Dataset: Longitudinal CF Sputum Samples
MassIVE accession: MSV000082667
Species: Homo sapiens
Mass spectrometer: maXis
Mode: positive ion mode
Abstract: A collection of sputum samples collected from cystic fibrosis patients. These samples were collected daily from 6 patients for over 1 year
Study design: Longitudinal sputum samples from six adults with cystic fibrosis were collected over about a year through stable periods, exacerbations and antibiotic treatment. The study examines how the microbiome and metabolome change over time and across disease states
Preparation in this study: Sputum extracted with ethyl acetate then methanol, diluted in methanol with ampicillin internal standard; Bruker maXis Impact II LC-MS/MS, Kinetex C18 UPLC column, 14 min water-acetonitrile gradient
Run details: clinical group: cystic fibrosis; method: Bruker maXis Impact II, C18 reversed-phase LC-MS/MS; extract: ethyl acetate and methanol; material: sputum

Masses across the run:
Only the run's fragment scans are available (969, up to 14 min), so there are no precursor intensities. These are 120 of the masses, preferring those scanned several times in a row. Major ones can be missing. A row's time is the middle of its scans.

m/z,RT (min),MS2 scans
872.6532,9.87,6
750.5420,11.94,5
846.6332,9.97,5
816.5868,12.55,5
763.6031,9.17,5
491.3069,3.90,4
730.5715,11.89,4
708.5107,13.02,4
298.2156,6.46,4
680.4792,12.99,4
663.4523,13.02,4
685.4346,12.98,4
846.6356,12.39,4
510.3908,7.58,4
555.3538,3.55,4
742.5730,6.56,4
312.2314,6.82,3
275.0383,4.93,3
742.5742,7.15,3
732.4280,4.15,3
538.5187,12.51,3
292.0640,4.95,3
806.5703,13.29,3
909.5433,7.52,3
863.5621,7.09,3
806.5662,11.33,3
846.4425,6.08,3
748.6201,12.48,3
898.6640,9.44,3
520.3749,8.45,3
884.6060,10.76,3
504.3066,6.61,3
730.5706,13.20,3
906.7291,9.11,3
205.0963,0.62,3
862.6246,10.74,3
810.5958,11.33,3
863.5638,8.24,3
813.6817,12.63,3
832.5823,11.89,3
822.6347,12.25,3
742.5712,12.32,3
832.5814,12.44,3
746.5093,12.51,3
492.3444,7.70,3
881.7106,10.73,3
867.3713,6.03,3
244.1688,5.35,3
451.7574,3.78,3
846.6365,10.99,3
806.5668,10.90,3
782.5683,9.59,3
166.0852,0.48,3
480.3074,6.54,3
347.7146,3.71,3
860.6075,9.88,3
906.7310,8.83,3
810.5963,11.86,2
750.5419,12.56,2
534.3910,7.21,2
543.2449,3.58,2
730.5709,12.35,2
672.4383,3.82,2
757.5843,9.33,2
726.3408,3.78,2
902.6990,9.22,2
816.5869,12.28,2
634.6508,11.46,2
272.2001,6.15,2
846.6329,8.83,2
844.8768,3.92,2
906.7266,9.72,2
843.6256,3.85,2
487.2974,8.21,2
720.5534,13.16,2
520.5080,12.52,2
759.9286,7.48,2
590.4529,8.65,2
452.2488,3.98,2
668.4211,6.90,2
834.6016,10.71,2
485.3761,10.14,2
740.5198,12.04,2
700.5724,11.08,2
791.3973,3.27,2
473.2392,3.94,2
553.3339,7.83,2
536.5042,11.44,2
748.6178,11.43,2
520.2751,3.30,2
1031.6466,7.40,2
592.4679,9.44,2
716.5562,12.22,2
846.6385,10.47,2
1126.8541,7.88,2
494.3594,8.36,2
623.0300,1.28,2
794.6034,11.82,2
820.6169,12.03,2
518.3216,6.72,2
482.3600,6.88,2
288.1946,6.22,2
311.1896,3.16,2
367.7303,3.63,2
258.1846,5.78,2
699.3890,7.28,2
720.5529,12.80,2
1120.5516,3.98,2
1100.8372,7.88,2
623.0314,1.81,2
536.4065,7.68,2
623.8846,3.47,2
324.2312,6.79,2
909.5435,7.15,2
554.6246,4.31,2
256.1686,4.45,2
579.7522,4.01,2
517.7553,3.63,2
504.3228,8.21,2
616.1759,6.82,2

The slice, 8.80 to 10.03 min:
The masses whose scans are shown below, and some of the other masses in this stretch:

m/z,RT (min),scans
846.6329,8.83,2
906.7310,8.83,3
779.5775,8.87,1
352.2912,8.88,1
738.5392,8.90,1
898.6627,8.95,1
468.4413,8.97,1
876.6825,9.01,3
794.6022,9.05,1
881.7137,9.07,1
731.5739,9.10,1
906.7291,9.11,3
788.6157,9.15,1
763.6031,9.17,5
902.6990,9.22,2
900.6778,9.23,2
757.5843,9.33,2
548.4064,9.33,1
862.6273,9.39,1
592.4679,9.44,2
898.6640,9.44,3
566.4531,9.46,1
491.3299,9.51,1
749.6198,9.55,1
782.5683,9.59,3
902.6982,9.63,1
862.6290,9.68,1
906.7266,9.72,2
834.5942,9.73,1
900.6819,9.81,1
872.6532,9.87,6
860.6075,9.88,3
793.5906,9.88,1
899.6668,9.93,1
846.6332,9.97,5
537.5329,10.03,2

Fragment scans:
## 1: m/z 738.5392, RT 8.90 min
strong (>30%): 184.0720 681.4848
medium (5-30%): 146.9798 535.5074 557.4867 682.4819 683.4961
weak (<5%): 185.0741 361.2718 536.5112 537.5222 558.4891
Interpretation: Ion C42H77NO7P+, likely [M+H]+ of C42H76NO7P; structure open. Likely class: Glycerophospholipids.
Peak formulas, by exact mass:
  m/z 683.4961 C39H72O7P+ (C3H5N lost)
  m/z 557.4867 C37H65O3+
  m/z 537.5222 C35H69O3+
  m/z 361.2718 C23H37O3+

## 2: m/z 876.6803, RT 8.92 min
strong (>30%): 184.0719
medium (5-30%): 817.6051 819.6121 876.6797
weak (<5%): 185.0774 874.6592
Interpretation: Ion C52H95NO7P+, likely [M+H]+ of C52H94NO7P; structure open.
Peak formulas, by exact mass:
  m/z 876.6797 C52H95NO7P+ precursor
  m/z 817.6051 C49H86O7P+ (C3H9N lost)

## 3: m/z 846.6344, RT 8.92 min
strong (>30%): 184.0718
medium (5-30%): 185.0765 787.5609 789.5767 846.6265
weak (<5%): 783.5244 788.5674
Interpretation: A weak lead: PC O-42:7, C50H88NO7P, [M+H]+. A better scan would help confirm this.
Peak formulas, by exact mass:
  m/z 846.6265 C50H89NO7P+ precursor
  m/z 787.5609 C47H80O7P+ (C3H9N lost)

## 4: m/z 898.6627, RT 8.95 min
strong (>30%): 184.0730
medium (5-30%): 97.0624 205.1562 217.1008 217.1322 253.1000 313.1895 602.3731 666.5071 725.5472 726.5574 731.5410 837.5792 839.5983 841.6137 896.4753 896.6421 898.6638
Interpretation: Best ion formula, uncertain: C54H93NO7P+. A better scan would help confirm this.
Peak formulas, by exact mass:
  m/z 898.6638 C54H93NO7P+ precursor
  m/z 725.5472 C45H76NO4P+•
  m/z 313.1895 C17H30O3P+
  m/z 253.1000 C20H13+
  m/z 217.1008 C17H13+
  m/z 205.1562 C14H21O+

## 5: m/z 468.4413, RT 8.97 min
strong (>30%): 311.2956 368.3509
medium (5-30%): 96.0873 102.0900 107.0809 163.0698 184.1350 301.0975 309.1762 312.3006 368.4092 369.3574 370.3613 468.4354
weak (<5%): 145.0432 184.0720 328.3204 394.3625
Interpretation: Tentatively CCCCCCCCCCCCCCCCCC(=O)OCCN1C(C)(C)CC(O)CC1(C)C or a related isomer (C29H57NO3, [M+H]+). Likely class: Fatty Acyls. A better scan would help confirm this.
Peak formulas, by exact mass:
  m/z 468.4354 C29H58NO3+ precursor
  m/z 368.3509 C23H46NO2+
  m/z 328.3204 C20H42NO2+
  m/z 102.0900 C5H12NO+

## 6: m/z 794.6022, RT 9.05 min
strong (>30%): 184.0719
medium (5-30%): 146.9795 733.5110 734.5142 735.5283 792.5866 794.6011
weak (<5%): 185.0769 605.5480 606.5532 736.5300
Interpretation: A weak lead: PC O-38:5, C46H84NO7P, [M+H]+. A better scan would help confirm this.
Peak formulas, by exact mass:
  m/z 794.6011 C46H85NO7P+ precursor
  m/z 735.5283 C43H76O7P+ (C3H9N lost)
  m/z 605.5480 C39H73O4+

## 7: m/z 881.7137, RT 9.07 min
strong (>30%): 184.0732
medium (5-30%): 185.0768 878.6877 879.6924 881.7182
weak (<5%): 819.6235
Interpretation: Best ion formula, uncertain: C52H99NO7P+. The selected precursor is its M+1 isotope peak.

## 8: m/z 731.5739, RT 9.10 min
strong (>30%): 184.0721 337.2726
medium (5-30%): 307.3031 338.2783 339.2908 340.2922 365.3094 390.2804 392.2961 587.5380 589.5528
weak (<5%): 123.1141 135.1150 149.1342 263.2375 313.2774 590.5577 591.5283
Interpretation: Best ion formula, uncertain: C41H81NO7P+. The selected precursor is its M+1 isotope peak.

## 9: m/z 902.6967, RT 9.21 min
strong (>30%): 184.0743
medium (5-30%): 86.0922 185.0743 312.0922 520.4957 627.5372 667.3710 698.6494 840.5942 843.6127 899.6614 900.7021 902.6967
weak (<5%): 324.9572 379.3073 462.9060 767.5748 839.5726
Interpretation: Probably PC O-46:7, C54H96NO7P, as [M+H]+.
Peak formulas, by exact mass:
  m/z 902.6967 C54H97NO7P+ precursor
  m/z 698.6494 C43H89NO3P+

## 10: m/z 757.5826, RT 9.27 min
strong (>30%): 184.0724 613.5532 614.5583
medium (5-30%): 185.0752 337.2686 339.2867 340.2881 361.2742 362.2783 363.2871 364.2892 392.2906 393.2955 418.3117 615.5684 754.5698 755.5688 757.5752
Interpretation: A weak lead: SM 37:3;O3, C42H81N2O7P, [M+H]+.
Peak formulas, by exact mass:
  m/z 614.5583 C37H77NO3P+
  m/z 393.2955 C24H41O4+
  m/z 363.2871 C23H39O3+
  m/z 362.2783 C19H41NO3P+
  m/z 339.2867 C21H39O3+

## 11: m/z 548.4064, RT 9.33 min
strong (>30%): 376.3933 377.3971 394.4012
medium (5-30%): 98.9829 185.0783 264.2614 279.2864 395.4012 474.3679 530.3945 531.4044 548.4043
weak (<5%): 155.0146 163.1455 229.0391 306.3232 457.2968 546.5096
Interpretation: Best ion formula, uncertain: C29H59NO6P+. A better scan would help confirm this.

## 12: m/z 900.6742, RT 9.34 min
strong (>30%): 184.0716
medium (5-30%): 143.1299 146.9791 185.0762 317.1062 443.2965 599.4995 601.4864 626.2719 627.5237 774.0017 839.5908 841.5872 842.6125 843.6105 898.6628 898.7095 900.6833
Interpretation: Best ion formula, uncertain: C52H96NNaO7P+. Another ion of the same compound would help confirm this.

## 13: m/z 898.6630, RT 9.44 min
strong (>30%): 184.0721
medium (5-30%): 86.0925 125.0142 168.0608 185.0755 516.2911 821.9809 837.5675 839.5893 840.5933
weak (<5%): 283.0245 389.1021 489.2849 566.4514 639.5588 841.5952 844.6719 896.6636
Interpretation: A weak lead: PC O-46:9, C54H92NO7P, [M+H]+. A better scan would help confirm this.
Peak formulas, by exact mass:
  m/z 840.5933 C51H85O7P+•
  m/z 839.5893 C51H84O7P+ (C3H9N lost)

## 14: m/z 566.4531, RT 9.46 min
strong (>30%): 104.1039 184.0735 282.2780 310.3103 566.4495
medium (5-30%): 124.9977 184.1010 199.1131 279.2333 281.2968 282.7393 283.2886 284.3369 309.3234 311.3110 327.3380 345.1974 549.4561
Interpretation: Best ion formula, uncertain: C30H65NO6P+. A better scan would help confirm this.

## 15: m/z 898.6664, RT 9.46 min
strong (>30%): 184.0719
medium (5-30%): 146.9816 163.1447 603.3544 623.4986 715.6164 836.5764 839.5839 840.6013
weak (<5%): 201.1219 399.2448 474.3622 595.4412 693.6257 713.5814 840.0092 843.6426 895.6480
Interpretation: Best ion formula, uncertain: C54H93NO7P+. Likely class: Glycerophospholipids.
Peak formulas, by exact mass:
  m/z 839.5839 C51H84O7P+ (C3H9N lost)

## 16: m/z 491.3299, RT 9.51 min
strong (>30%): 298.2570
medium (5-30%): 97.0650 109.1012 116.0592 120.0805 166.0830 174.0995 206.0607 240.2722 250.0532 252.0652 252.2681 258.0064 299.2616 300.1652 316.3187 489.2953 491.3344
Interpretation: Composition C28H47N2O3S+; not identified further. A better scan would help confirm this.

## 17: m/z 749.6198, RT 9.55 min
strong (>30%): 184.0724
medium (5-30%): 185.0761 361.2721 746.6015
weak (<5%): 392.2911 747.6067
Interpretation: Candidate ion formulas, none certain: C41H85N2O9+ 0.09.

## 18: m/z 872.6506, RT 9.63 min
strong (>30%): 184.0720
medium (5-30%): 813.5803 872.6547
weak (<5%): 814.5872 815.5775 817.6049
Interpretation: Best ion formula, uncertain: C52H91NO7P+. A better scan would help confirm this.

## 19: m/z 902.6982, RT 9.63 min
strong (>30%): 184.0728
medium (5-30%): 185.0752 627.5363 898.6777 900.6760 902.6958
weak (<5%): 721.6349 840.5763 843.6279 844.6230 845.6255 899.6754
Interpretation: Best ion formula, uncertain: C54H97NO7P+.

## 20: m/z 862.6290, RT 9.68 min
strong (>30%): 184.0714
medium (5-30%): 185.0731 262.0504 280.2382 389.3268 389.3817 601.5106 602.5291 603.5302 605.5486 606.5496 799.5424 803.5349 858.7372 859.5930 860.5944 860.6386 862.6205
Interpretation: Ion C50H89NO8P+, likely [M+H]+ of C50H88NO8P; structure open. Likely class: Glycerophospholipids.
Peak formulas, by exact mass:
  m/z 862.6205 C50H89NO8P+ precursor
  m/z 603.5302 C39H71O4+

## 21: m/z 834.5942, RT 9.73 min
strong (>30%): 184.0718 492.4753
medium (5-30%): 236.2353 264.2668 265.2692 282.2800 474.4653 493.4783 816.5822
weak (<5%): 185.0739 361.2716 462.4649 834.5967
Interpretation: Level 3: PC 40:6 | C48H84NO8P | [M+H]+.
Peak formulas, by exact mass:
  m/z 834.5967 C48H85NO8P+ precursor
  m/z 816.5822 C48H83NO7P+ (H2O lost)
  m/z 492.4753 C32H62NO2+
  m/z 474.4653 C32H60NO+
  m/z 462.4649 C31H60NO+
  m/z 264.2668 C18H34N+
  m/z 236.2353 C16H30N+

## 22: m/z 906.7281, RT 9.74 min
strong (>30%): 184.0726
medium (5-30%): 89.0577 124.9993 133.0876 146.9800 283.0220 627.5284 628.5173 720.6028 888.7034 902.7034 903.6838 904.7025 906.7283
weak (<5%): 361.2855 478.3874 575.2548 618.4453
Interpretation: Probably PC O-46:5, C54H100NO7P, as [M+H]+.
Peak formulas, by exact mass:
  m/z 906.7283 C54H101NO7P+ precursor
  m/z 720.6028 C44H83NO4P+
  m/z 627.5284 C41H71O4+
  m/z 618.4453 C33H65NO7P+
  m/z 478.3874 C29H52NO4+
  m/z 124.9993 C2H6O4P+

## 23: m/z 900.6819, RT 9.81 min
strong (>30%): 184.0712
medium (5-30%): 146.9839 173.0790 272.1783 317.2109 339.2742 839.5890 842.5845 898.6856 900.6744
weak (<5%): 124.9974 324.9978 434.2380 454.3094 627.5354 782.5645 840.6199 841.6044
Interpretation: Probably PC O-46:8, C54H94NO7P, as [M+H]+.
Peak formulas, by exact mass:
  m/z 900.6744 C54H95NO7P+ precursor
  m/z 841.6044 C51H86O7P+ (C3H9N lost)
  m/z 840.6199 C51H87NO6P+ (C3H8O lost)
  m/z 454.3094 C32H40NO+
  m/z 173.0790 C8H13O4+
  m/z 146.9839 C4H4O4P+

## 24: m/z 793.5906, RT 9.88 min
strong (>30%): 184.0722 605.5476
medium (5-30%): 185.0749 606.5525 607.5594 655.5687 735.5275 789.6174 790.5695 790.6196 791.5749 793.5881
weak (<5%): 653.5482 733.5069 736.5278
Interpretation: Probably PC O-38:6, C46H82NO7P, as [M+H]+. The selected precursor is its M+1 isotope peak.

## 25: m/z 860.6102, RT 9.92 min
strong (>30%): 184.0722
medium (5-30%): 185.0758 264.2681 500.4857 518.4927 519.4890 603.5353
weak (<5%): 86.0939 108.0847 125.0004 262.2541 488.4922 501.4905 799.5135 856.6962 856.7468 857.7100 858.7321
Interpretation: Probably PC 42:7, C50H86NO8P, as [M+H]+.
Peak formulas, by exact mass:
  m/z 264.2681 C18H34N+

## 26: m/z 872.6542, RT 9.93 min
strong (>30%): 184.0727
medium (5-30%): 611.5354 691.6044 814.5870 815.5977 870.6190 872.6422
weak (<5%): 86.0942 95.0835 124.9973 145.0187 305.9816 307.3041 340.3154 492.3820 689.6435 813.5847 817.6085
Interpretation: Best ion formula, uncertain: C50H92NNaO7P+. Another ion of the same compound would help confirm this.
Peak formulas, by exact mass:
  m/z 872.6422 C50H92NNaO7P+ precursor
  m/z 817.6085 C49H86O7P+

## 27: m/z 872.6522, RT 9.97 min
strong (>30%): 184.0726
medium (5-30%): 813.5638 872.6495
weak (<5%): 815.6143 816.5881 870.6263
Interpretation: Best ion formula, uncertain: C50H92NNaO7P+. Another ion of the same compound would help confirm this.

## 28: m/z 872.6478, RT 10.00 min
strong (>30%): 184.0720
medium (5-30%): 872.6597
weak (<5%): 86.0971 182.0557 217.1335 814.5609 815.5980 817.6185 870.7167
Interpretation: Best ion formula, uncertain: C50H92NNaO7P+. Another ion of the same compound would help confirm this.

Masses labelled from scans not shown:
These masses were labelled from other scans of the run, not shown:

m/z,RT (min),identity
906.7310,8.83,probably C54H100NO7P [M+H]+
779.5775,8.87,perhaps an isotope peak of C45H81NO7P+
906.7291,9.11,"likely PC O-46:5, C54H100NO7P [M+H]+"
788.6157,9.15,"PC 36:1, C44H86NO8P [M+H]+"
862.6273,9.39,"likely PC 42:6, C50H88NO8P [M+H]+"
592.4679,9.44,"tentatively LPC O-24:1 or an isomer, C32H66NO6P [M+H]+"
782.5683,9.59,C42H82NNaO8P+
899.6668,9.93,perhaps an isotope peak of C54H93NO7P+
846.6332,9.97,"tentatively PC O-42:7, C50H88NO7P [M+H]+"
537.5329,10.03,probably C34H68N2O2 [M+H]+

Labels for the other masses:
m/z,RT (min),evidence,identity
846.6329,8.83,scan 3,"tentatively PC O-42:7, C50H88NO7P [M+H]+"
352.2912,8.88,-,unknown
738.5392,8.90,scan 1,probably C42H76NO7P [M+H]+
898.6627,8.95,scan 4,tentatively C54H93NO7P+
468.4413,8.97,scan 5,"tentatively CCCCCCCCCCCCCCCCCC(=O)OCCN1C(C)(C)CC(O)CC1(C)C or an isomer, C29H57NO3 [M+H]+, usually a lab contaminant"
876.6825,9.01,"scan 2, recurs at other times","probably C52H94NO7P [M+H]+ (perhaps background, or a peak's tail)"
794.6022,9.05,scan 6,"tentatively PC O-38:5, C46H84NO7P [M+H]+"
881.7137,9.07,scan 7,perhaps an isotope peak of C52H99NO7P+
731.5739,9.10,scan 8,perhaps an isotope peak of C41H81NO7P+
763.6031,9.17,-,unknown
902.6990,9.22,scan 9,"likely PC O-46:7, C54H96NO7P [M+H]+"
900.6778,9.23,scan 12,tentatively C52H96NNaO7P+
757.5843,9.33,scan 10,"tentatively SM 37:3;O3, C42H81N2O7P [M+H]+"
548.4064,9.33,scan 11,tentatively C29H59NO6P+
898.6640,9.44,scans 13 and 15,"tentatively PC O-46:9, C54H92NO7P [M+H]+"
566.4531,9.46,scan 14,tentatively C30H65NO6P+
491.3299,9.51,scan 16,probably C28H47N2O3S+
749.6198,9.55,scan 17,unknown
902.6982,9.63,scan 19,tentatively C54H97NO7P+
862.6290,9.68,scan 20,probably C50H88NO8P [M+H]+
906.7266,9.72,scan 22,"likely PC O-46:5, C54H100NO7P [M+H]+"
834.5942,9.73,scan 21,"PC 40:6, C48H84NO8P [M+H]+"
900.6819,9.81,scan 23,"likely PC O-46:8, C54H94NO7P [M+H]+"
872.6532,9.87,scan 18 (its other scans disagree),tentatively C52H91NO7P+
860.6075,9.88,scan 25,"likely PC 42:7, C50H86NO8P [M+H]+"
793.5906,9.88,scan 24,perhaps an isotope peak of C46H83NO7P+